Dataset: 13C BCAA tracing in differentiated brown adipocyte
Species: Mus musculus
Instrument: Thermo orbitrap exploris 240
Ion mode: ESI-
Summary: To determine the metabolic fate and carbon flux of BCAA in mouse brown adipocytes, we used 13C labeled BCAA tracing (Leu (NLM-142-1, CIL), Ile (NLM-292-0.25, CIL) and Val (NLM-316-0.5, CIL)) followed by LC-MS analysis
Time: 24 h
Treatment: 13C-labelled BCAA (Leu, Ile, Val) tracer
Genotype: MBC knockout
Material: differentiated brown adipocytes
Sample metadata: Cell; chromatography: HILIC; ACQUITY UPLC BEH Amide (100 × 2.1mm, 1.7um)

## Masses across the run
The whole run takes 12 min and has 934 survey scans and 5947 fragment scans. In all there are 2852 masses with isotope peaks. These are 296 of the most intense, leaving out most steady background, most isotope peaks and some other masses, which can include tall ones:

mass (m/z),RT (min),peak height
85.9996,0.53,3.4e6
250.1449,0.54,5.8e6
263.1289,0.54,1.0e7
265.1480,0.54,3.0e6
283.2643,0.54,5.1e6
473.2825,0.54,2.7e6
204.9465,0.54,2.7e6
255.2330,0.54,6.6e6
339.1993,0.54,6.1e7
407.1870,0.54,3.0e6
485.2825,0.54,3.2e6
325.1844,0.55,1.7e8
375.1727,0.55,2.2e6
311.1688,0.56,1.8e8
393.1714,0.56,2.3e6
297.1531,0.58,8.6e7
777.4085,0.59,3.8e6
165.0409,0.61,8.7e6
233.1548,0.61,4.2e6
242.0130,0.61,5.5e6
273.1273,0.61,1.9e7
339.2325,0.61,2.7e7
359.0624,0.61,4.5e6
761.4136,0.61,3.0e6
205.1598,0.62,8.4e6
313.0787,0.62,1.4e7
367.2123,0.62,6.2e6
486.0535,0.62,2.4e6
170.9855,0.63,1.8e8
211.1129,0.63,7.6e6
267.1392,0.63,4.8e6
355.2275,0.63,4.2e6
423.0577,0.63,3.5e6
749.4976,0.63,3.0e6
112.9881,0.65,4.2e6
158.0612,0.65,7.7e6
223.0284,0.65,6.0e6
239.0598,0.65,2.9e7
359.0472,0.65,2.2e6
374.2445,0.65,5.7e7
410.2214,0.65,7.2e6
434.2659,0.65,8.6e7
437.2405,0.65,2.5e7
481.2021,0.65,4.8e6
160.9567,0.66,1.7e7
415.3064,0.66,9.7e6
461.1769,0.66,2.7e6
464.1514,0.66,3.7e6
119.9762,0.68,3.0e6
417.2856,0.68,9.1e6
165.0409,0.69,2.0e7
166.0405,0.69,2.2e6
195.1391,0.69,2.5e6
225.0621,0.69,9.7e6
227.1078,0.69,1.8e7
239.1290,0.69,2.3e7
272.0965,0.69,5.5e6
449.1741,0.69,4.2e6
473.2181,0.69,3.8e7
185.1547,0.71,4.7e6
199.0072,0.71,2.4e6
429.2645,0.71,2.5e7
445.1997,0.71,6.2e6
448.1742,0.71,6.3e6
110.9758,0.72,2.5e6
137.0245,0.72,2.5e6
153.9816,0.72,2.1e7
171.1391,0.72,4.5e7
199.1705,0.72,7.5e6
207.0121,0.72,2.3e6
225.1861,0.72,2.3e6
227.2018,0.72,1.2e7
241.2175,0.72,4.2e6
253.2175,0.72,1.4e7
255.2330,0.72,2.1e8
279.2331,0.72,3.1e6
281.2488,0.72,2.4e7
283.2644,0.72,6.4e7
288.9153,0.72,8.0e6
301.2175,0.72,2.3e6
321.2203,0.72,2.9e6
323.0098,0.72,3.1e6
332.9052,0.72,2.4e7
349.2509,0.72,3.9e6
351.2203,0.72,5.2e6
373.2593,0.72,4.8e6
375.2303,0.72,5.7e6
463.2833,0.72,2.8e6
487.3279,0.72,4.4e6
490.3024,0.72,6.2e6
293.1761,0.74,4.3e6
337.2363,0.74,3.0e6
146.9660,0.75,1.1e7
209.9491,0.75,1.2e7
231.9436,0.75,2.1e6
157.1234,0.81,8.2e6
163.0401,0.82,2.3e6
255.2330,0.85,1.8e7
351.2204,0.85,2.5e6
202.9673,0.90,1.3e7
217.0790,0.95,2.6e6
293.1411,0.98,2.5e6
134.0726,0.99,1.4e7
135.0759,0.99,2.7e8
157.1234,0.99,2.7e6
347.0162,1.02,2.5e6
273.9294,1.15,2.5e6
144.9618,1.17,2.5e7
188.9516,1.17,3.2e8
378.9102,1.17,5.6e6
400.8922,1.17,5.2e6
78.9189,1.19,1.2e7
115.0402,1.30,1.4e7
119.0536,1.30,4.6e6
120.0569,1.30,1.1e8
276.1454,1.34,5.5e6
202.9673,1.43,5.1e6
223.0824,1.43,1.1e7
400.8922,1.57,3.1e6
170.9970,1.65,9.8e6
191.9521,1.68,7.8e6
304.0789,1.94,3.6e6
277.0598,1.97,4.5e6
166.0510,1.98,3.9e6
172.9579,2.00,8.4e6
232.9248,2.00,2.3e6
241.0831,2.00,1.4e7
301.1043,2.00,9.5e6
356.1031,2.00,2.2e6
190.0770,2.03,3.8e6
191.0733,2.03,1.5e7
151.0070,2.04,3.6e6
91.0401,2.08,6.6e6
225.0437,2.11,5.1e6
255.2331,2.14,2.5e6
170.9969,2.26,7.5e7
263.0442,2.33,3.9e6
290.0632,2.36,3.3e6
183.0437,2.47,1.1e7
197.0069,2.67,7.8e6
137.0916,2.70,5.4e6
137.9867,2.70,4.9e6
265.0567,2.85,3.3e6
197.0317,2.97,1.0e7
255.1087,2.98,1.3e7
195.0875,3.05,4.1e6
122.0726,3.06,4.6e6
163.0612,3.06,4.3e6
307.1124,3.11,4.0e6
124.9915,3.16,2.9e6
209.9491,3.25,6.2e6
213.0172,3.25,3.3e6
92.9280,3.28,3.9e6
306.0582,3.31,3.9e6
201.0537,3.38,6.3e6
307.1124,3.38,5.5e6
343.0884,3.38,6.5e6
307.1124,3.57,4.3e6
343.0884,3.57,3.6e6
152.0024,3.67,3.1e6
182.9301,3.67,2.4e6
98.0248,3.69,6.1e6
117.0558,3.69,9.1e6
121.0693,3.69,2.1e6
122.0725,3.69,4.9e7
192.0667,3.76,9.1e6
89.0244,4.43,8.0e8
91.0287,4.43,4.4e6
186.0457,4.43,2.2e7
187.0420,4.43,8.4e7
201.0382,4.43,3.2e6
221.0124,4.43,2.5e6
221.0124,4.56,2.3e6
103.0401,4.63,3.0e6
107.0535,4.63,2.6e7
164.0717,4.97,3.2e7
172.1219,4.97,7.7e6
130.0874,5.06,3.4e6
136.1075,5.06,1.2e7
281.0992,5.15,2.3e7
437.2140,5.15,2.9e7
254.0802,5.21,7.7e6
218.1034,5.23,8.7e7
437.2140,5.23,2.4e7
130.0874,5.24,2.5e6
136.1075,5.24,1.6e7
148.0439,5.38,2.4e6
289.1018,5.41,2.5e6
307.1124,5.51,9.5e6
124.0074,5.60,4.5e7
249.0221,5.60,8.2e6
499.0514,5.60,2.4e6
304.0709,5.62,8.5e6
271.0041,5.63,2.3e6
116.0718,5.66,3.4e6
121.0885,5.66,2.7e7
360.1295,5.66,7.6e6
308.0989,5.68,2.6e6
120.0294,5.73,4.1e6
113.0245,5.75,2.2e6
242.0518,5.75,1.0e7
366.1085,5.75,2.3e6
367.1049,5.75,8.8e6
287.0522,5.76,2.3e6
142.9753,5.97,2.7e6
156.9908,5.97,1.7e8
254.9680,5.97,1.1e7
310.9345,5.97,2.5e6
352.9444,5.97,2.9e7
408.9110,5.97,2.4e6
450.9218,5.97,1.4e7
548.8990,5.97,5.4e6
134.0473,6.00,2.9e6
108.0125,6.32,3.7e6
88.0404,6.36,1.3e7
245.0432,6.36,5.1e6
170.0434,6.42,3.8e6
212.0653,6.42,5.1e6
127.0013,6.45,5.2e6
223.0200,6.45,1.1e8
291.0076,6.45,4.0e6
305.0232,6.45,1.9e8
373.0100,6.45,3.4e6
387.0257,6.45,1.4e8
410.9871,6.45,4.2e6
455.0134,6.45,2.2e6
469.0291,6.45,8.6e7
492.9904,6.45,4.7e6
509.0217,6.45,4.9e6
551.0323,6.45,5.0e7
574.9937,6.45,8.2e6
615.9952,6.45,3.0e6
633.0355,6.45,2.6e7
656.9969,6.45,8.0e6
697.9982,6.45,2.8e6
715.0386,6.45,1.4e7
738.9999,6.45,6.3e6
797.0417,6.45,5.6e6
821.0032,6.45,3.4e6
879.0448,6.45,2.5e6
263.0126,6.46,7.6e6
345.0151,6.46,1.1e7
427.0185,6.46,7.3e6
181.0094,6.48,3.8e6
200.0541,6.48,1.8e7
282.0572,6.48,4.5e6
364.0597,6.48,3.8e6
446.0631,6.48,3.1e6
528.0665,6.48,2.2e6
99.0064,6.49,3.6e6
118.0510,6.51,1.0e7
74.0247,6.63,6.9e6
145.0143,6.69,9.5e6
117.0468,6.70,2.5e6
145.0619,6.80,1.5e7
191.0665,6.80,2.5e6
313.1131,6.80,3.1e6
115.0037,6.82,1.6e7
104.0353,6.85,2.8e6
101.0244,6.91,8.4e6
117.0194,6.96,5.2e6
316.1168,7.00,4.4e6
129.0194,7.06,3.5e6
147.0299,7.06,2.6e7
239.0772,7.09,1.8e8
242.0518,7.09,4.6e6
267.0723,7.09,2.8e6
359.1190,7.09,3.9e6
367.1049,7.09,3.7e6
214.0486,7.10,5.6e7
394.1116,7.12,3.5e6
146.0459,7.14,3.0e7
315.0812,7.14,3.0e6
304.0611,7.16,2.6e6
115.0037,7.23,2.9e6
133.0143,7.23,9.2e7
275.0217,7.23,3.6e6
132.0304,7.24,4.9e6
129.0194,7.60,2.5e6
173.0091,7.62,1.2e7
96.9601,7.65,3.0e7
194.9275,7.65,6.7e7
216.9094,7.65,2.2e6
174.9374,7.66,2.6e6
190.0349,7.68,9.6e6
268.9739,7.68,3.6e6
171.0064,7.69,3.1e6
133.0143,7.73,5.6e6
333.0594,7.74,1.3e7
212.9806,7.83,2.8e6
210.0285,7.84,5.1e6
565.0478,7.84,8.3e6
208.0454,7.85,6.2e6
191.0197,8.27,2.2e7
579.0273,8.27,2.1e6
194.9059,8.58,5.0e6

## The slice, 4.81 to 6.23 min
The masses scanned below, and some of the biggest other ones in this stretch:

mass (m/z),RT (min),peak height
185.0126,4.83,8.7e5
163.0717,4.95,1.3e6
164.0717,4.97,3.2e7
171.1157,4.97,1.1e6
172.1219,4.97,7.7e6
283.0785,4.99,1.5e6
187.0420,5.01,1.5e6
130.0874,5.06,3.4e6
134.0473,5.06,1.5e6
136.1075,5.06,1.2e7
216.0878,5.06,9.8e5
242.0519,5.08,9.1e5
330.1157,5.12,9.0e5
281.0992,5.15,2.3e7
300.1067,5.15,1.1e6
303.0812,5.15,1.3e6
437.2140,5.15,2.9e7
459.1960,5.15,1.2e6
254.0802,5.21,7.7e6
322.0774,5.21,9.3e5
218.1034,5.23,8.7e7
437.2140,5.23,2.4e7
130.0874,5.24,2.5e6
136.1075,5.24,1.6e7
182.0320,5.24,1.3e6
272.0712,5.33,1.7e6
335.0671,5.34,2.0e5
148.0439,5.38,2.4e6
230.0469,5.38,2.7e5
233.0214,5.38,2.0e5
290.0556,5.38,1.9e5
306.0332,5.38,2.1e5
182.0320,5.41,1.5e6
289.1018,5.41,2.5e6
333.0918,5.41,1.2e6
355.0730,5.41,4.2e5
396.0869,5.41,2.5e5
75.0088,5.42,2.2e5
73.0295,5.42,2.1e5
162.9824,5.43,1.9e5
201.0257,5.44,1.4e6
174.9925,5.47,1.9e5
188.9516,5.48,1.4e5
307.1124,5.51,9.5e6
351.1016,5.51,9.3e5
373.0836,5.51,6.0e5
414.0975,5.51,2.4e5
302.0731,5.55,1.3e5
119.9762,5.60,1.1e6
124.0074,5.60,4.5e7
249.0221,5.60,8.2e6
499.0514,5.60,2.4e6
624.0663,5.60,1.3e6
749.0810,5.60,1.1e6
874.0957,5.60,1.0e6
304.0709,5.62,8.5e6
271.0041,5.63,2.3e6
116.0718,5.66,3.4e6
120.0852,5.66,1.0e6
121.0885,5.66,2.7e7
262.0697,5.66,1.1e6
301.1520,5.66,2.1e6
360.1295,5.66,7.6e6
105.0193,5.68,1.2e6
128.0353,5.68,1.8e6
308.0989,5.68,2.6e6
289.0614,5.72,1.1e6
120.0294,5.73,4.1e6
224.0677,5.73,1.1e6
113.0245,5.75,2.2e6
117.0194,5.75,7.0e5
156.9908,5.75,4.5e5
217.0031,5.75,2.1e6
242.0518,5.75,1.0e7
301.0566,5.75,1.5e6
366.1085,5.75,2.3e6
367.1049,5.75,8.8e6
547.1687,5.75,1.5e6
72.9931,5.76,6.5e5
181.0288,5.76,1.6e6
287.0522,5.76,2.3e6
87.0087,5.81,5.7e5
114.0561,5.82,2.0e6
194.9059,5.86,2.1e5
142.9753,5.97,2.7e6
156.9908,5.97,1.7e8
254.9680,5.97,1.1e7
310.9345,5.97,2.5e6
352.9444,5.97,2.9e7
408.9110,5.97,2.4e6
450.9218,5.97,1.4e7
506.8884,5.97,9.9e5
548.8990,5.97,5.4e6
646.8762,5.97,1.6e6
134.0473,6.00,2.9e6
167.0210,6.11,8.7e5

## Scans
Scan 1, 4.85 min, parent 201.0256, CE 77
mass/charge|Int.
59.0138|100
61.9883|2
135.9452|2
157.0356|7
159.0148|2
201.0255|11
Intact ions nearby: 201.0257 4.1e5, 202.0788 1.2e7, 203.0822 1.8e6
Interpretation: Tentative formulas, best first: C5H13O4S2- 0.10. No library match.

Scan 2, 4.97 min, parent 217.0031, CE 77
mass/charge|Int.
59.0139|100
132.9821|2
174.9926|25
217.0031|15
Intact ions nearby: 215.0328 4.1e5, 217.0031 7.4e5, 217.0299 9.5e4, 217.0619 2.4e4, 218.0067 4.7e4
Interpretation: Precursor loses C2H2O to 174.9926. By mass alone: 59.0139 C2H3O2-. Tentative formulas, best first: C4H11O6P2- 0.08. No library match.

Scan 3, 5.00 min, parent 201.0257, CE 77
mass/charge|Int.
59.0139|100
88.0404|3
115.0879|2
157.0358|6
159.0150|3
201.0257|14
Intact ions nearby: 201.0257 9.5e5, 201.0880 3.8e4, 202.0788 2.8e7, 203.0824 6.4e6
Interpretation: Tentative formulas, best first: C5H13O4S2- 0.17. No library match.

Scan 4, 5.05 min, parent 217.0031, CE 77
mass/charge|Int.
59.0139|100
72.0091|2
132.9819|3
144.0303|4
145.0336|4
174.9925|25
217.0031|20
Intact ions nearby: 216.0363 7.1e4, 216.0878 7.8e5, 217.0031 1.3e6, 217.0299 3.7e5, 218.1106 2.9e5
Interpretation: Precursor loses C2H2O to 174.9925. By mass alone: 59.0139 C2H3O2-. Tentative formulas, best first: C4H11O6P2- 0.09. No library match.

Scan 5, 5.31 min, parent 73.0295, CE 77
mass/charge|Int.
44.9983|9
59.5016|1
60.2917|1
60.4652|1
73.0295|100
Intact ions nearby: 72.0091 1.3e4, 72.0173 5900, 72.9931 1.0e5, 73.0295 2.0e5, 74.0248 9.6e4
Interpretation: The ion is C3H5O2-. This scan alone may not settle the call. Estimated probability 0.98.
Peak assignments: m/z 44.9983 CHO2- (loss of C2H4); m/z 73.0295 C3H5O2- precursor
Candidates for C3H6O2 [M-H]-, with the chance of each: propionate, CCC(=O)O, p=0.26; not listed, p=0.74

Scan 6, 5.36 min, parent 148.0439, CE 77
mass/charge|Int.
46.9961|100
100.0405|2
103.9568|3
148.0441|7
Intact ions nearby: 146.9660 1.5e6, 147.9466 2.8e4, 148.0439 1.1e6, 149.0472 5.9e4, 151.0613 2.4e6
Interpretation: C5H11NO2S, seen as [M-H]-; assigned to Methionine, CSCCC(N)C(=O)O. Estimated probability 0.90.
Peak assignments: m/z 46.9961 CH3S-; m/z 148.0441 C5H10NO2S- precursor
Candidates for C5H11NO2S [M-H]-, with the chance of each: Methionine, CSCCC(N)C(=O)O, p=0.90; not listed, p=0.10

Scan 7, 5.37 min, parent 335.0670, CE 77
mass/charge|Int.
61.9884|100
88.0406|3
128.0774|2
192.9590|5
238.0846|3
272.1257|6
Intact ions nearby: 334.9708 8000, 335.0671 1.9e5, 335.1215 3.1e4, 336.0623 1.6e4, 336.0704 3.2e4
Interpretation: Tentative formulas, best first: C18H11N2O5- 0.43. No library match.

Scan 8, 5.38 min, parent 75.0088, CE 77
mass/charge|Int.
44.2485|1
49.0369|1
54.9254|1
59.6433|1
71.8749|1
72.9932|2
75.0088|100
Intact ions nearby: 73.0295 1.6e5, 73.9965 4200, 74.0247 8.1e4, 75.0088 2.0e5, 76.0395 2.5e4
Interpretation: Ion C2H3O3-, likely [M-H]- of C2H4O3; structure open.

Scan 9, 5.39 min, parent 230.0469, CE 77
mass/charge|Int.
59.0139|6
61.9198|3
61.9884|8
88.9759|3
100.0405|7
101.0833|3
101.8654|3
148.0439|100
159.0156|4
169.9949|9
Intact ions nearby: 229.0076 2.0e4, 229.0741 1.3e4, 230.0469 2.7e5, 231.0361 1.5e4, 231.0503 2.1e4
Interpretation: Appears at about the same time as scan 6, and the two masses fit one molecule, C5H11NO2S, as [M-H]- there and [M-H+CH3COONa]- here. From this scan alone: By mass alone: 59.0139 C2H3O2-. Formula: undetermined. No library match.

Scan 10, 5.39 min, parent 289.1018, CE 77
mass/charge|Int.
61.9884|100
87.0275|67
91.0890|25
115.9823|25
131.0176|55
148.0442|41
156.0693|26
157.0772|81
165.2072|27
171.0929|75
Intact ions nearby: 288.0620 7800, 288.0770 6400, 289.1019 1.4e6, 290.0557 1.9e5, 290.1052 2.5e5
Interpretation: The ion is C15H17N2O2S-. Another ion of the same compound would help confirm this. Estimated probability 0.92.
Peak assignments: m/z 87.0275 C4H7S-; m/z 131.0176 C5H7O2S-; m/z 148.0442 C5H10NO2S-; m/z 156.0693 C10H8N2-•; m/z 157.0772 C10H9N2-; m/z 171.0929 C11H11N2-

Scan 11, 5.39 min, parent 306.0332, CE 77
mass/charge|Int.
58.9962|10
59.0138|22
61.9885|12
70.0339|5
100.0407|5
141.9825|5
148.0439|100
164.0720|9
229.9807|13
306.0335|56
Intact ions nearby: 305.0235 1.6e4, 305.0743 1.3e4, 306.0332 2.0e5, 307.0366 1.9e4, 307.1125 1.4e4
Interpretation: By mass alone: 59.0138 C2H3O2-. Tentative formulas, best first: C7H18NO6P2S- 0.09. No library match.

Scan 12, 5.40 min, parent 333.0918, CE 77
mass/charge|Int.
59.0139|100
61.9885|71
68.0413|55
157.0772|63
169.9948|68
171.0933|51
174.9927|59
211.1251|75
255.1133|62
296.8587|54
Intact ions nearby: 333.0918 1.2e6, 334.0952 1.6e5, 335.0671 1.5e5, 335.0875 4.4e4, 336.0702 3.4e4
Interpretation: Best ion formula, uncertain: C16H17N2O4S-. Estimated probability 0.51.
Peak assignments: m/z 59.0139 C2H3O2-; m/z 157.0772 C10H9N2-; m/z 171.0933 C11H11N2-; m/z 211.1251 C14H15N2-; m/z 255.1133 C15H15N2O2- (loss of CH2O2S)

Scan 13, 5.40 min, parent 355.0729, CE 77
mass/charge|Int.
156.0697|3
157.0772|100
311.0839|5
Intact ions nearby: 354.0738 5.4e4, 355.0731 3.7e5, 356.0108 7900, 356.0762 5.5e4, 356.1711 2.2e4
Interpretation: Comes out with scan 12, and together they fit one molecule, C16H18N2O4S, as [M-H]- there and [M+Na-2H]- here. So this ion is probably C16H16N2NaO4S-.
Peak assignments: m/z 311.0839 C15H16N2NaO2S- (loss of CO2)

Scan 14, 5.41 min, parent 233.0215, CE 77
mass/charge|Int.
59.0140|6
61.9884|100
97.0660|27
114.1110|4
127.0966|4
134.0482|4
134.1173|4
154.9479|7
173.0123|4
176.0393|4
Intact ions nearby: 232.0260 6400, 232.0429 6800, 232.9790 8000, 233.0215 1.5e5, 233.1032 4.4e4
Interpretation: By mass alone: 97.0660 C6H9O-, 59.0140 C2H3O2-. Formula: undetermined. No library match.

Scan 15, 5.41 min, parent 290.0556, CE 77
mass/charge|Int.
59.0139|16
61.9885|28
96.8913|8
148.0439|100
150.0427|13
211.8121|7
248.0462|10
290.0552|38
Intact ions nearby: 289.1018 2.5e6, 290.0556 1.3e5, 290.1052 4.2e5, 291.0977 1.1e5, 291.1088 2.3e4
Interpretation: By mass alone: 59.0139 C2H3O2-. Formula: undetermined. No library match. The spectrum may be mixed.

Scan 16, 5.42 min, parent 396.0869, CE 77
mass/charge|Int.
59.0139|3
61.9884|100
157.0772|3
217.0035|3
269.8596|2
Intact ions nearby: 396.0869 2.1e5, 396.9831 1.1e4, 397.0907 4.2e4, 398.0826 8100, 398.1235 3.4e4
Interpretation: Comes out with scan 13, and together they fit one molecule, C16H18N2O4S, as [M+Na-2H]- there and [M+NO3]- here. From this scan alone: Tentative formulas, best first: C16H18N3O7S- 0.85. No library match.

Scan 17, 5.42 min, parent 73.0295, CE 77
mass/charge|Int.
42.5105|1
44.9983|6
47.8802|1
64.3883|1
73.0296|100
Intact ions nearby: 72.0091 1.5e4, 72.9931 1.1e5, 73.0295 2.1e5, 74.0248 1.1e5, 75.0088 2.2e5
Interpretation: The ion is C3H5O2-. This scan alone may not settle the call. Estimated probability 0.98.
Peak assignments: m/z 44.9983 CHO2- (loss of C2H4); m/z 73.0296 C3H5O2- precursor
Candidates for C3H6O2 [M-H]-, with the chance of each: propionate, CCC(=O)O, p=0.09; Hydroxyacetone, CC(=O)CO, p=0.05; Methyl acetate, COC(C)=O, p=0.03; not listed, p=0.83

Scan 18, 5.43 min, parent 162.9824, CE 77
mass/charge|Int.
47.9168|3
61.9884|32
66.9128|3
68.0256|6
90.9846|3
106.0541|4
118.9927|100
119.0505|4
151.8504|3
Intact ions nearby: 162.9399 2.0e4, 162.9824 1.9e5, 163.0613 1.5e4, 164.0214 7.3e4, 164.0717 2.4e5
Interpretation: Best ion formula, uncertain: C3F5O2-. Estimated probability 0.87.
Peak assignments: m/z 118.9927 C2F5- (loss of CO2)

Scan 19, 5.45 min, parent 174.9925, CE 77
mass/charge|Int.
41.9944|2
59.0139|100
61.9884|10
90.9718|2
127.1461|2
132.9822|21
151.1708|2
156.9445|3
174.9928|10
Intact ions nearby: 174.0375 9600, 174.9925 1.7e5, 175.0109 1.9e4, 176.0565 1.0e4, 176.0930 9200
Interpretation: Precursor loses C2H2O to 132.9822. By mass alone: 59.0139 C2H3O2-. Formula: undetermined. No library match.

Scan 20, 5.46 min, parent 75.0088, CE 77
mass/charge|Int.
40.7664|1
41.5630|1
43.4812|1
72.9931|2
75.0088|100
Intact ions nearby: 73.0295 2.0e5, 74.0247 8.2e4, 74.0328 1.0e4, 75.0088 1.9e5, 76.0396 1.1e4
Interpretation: The ion is C2H3O3-. This scan alone may not settle the call.

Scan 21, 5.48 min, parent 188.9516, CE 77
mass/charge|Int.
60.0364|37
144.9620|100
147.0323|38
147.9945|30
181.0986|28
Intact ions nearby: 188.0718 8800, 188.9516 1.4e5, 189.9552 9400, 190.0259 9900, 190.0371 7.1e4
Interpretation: Ion C7H3Cl2O2-, likely [M-H]- of C7H4Cl2O2; structure open.

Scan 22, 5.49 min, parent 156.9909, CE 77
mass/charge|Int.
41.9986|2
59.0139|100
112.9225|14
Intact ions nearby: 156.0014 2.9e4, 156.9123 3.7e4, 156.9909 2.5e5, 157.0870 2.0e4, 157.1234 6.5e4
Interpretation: Precursor loses H3PO4 to 59.0139. By mass alone: 59.0139 C2H3O2-. Formula: undetermined. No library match.

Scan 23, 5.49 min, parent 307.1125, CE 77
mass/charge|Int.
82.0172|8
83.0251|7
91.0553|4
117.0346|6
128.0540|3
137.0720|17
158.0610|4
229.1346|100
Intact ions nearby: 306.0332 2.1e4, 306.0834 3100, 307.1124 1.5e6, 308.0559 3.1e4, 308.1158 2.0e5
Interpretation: [M-H]- of C15H20N2O3S, probably benzylpenilloic acid, CC1(C)SC(CNC(=O)Cc2ccccc2)NC1C(=O)O. Estimated probability 0.73. Likely class: Carboxylic acids and derivatives.
Peak assignments: m/z 83.0251 C3H3N2O-; m/z 91.0553 C7H7- from *Cc1ccccc1; m/z 117.0346 C8H5O- from *C(=O)Cc1ccccc1; m/z 137.0720 C7H9N2O-; m/z 229.1346 C14H17N2O- (loss of CH2O2S)
Candidates for C15H20N2O3S [M-H]-, with the chance of each: benzylpenilloic acid, CC1(C)SC(CNC(=O)Cc2ccccc2)NC1C(=O)O, p=0.73; not listed, p=0.27

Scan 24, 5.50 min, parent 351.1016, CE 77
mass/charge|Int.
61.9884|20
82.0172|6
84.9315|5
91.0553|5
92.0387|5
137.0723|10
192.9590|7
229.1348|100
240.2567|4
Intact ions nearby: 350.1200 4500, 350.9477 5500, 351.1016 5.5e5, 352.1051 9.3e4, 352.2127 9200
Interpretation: Best ion formula, uncertain: C16H19N2O5S-. Another ion of the same compound would help confirm this. Estimated probability 0.66.
Peak assignments: m/z 91.0553 C7H7-; m/z 137.0723 C7H9N2O-; m/z 229.1348 C14H17N2O-

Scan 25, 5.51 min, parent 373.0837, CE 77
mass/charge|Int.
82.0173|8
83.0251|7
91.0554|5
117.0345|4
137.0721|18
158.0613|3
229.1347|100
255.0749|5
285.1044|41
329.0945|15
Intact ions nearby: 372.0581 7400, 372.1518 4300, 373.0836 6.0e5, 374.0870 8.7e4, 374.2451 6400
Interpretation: Comes out with scan 24, and the two masses fit one molecule, C16H20N2O5S, as [M-H]- there and [M+Na-2H]- here. So this ion is probably C16H18N2NaO5S-.
Peak assignments: m/z 83.0251 C3H3N2O-; m/z 91.0554 C7H7-; m/z 117.0345 C8H5O-; m/z 137.0721 C7H9N2O-; m/z 229.1347 C14H17N2O-; m/z 255.0749 C12H12N2NaO3-; m/z 285.1044 C14H18N2NaOS- (loss of C2O4); m/z 329.0945 C15H18N2NaO3S- (loss of CO2)

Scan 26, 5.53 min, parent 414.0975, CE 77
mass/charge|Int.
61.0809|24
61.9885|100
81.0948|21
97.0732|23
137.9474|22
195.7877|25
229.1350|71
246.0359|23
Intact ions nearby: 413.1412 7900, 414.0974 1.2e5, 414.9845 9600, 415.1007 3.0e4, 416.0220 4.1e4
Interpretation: Comes out with scan 25, and together they fit one molecule, C16H20N2O5S, as [M+Na-2H]- there and [M+NO3]- here. Without that clue: Tentative formulas, best first: C16H20N3O8S- 0.80. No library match.

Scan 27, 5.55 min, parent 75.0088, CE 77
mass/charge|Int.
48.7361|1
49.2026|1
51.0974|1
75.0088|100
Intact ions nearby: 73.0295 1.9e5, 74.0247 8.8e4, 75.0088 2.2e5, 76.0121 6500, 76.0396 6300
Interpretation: The ion is C2H3O3-. This scan alone may not settle the call.

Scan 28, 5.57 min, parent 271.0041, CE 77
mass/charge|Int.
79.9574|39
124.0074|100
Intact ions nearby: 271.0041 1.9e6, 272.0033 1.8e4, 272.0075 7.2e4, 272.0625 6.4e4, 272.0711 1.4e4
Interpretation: Best ion formula, uncertain: C4H12N2NaO6S2-. Another ion of the same compound would help confirm this. Estimated probability 0.82.
Peak assignments: m/z 124.0074 C2H6NO3S-

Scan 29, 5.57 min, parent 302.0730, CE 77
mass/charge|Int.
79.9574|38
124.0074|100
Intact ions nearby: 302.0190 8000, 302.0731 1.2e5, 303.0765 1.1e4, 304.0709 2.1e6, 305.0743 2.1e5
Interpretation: Best ion formula, uncertain: C8H16NO11-. Another ion of the same compound would help confirm this. Some main peaks are unassigned, so the spectrum may be mixed.

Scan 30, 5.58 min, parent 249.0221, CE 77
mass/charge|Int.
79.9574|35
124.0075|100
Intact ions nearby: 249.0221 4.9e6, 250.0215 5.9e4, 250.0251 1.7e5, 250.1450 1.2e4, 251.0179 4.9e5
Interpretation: Best ion formula, uncertain: C4H13N2O6S2-. Estimated probability 0.84.
Peak assignments: m/z 124.0075 C2H6NO3S-

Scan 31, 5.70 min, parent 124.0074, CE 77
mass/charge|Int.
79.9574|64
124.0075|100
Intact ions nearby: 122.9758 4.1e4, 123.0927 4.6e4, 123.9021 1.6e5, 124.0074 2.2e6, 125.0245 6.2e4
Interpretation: C2H7NO3S, seen as [M-H]-; assigned to Taurine, NCCS(=O)(=O)O. Estimated probability 0.97. Likely class: Organic sulfonic acids and derivatives.
Candidates for C2H7NO3S [M-H]-, with the chance of each: Taurine, NCCS(=O)(=O)O, p=0.97; not listed, p=0.03

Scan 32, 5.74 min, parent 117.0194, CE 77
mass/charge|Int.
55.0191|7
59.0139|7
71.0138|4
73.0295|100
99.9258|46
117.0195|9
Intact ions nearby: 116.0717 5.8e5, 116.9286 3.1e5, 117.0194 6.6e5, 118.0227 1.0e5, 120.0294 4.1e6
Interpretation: Precursor loses CO2 to 73.0295. By mass alone: 73.0295 C3H5O2-, 59.0139 C2H3O2-, 55.0191 C3H3O-. Formula: undetermined. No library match.

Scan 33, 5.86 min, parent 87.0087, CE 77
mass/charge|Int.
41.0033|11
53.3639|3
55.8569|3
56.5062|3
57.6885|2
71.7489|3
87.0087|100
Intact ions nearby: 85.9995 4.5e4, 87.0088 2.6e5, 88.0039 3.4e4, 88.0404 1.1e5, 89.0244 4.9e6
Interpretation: The ion is C3H3O3-. This scan alone may not settle the call.

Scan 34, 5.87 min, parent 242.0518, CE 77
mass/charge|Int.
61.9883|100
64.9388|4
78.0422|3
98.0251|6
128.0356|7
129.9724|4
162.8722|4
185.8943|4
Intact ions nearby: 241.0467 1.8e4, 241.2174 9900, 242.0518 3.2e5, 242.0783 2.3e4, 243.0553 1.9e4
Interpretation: Best ion formula, uncertain: C6H12NO9-. Estimated probability 0.78.
Peak assignments: m/z 98.0251 C4H4NO2-; m/z 128.0356 C5H6NO3-

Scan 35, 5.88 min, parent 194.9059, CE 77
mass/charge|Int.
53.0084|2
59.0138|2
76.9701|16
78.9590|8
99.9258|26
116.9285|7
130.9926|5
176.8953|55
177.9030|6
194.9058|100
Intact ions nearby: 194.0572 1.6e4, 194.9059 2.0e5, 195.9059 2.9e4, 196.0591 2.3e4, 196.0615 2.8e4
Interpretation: Likely inorganic or metal-containing ion. Estimated probability 0.80.

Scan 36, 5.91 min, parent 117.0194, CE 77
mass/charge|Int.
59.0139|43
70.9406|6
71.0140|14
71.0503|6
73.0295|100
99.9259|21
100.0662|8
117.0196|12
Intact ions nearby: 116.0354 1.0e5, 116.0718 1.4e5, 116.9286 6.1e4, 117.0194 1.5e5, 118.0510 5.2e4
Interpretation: The ion is C4H5O4-. Estimated probability 1.00.
Peak assignments: m/z 59.0139 C2H3O2- (loss of C2H2O2); m/z 71.0140 C3H3O2- (loss of CH2O2); m/z 73.0295 C3H5O2- (loss of CO2); m/z 117.0196 C4H5O4- precursor

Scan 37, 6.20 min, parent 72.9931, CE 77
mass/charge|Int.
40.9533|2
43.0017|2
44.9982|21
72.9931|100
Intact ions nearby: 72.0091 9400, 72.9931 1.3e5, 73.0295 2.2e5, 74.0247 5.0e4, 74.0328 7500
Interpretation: The ion is C2HO3-. May be an in-source fragment. Estimated probability 1.00. The spectrum may be mixed.
Peak assignments: m/z 44.9982 CHO2- (loss of CO); m/z 72.9931 C2HO3- precursor

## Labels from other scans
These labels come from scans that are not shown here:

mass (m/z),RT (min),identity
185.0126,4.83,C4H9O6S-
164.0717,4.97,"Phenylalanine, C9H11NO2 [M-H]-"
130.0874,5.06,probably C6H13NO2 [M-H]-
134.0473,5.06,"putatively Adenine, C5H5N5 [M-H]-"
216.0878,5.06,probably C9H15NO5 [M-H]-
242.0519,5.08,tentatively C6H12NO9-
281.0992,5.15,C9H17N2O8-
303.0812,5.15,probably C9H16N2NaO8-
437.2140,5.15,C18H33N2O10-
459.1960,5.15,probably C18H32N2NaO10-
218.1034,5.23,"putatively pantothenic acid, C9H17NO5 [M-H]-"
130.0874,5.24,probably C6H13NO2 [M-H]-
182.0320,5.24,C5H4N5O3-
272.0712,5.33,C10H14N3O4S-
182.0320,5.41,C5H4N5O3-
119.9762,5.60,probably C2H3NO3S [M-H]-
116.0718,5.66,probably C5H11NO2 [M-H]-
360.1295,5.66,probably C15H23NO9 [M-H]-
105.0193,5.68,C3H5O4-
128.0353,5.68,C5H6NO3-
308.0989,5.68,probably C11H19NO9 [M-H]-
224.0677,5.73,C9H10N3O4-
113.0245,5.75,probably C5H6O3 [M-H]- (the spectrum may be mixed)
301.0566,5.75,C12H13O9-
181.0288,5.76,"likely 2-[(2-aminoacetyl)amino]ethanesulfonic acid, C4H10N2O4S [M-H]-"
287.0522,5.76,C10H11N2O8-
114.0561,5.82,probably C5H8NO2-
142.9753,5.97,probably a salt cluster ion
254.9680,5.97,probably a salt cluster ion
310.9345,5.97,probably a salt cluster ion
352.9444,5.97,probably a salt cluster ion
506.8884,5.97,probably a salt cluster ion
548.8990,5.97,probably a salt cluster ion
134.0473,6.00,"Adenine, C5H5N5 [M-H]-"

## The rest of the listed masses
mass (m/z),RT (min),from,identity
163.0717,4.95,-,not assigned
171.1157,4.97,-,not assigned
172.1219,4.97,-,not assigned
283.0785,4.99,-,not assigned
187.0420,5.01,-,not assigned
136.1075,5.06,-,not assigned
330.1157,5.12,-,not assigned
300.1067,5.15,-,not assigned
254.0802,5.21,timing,probably [M+Cl]- of the molecule that gives 218.1034 (putatively pantothenic acid)
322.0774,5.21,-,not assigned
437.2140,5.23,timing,probably [2M-H]- of the molecule that gives 218.1034 (putatively pantothenic acid)
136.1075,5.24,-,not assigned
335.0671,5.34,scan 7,not assigned
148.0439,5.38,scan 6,"Methionine, C5H11NO2S [M-H]-"
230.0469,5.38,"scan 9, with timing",probably [M-H+CH3COONa]- of the molecule that gives 148.0439 (Methionine)
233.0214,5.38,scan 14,not assigned
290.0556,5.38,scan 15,not assigned
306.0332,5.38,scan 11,not assigned
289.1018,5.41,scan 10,probably C15H17N2O2S-
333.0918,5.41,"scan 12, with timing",probably [M-H]- of the molecule that gives 355.0730 (C16H18N2O4S)
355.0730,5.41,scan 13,probably C16H18N2O4S [M+Na-2H]-
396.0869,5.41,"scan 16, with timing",probably [M+NO3]- of the molecule that gives 355.0730 (C16H18N2O4S)
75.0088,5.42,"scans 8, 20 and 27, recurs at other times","probably C2H4O3 [M-H]- (perhaps background, or a peak's tail)"
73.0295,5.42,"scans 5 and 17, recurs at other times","probably C3H5O2- (perhaps background, or a peak's tail)"
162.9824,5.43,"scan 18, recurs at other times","tentatively C3F5O2- (perhaps background, or a peak's tail)"
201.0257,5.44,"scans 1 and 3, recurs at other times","not assigned (perhaps background, or a peak's tail)"
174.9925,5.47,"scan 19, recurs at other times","not assigned (perhaps background, or a peak's tail)"
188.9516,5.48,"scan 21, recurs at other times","probably C7H4Cl2O2 [M-H]- (perhaps background, or a peak's tail)"
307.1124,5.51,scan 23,"likely benzylpenilloic acid, C15H20N2O3S [M-H]-"
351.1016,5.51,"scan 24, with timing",probably [M-H]- of the molecule that gives 373.0836 (C16H20N2O5S)
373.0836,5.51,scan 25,probably C16H20N2O5S [M+Na-2H]-
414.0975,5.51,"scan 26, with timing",probably [M+NO3]- of the molecule that gives 373.0836 (C16H20N2O5S)
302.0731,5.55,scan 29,tentatively C8H16NO11- (the spectrum may be mixed)
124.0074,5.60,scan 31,"Taurine, C2H7NO3S [M-H]-"
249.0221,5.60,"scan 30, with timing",probably [2M-H]- of the molecule that gives 124.0074 (Taurine)
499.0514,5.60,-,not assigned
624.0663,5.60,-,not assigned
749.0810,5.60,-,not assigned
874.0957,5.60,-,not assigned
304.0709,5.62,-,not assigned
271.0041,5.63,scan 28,tentatively C4H12N2NaO6S2-
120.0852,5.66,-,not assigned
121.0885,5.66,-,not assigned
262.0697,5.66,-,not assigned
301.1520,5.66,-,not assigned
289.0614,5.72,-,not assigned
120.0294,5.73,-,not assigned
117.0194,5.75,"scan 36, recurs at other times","C4H5O4- (perhaps background, or a peak's tail)"
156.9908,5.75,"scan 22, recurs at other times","not assigned (perhaps background, or a peak's tail)"
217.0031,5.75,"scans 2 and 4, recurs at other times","not assigned (perhaps background, or a peak's tail)"
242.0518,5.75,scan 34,tentatively C6H12NO9-
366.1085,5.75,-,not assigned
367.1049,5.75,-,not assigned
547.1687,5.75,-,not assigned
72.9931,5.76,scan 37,C2HO3- (the spectrum may be mixed)
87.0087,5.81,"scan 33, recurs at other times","probably C3H3O3- (perhaps background, or a peak's tail)"
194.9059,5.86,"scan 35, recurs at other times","probably an inorganic or metal-containing ion (perhaps background, or a peak's tail)"
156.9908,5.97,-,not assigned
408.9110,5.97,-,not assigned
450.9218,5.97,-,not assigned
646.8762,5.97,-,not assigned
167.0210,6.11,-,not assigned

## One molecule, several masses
- At 5.23 min, 3 masses probably come from one molecule, putatively pantothenic acid (C9H17NO5): 218.1034 [M-H]-, 254.0802 [M+Cl]- and 437.2140 [2M-H]-.
- At 5.38 min, 2 masses probably come from one molecule, Methionine (C5H11NO2S): 148.0439 [M-H]- and 230.0469 [M-H+CH3COONa]-.
- At 5.41 min, 3 masses probably come from one molecule, C16H18N2O4S: 355.0730 [M+Na-2H]-, 333.0918 [M-H]- and 396.0869 [M+NO3]-.
- At 5.51 min, 3 masses probably come from one molecule, C16H20N2O5S: 373.0836 [M+Na-2H]-, 351.1016 [M-H]- and 414.0975 [M+NO3]-.
- At 5.60 min, 2 masses probably come from one molecule, Taurine (C2H7NO3S): 124.0074 [M-H]- and 249.0221 [2M-H]-.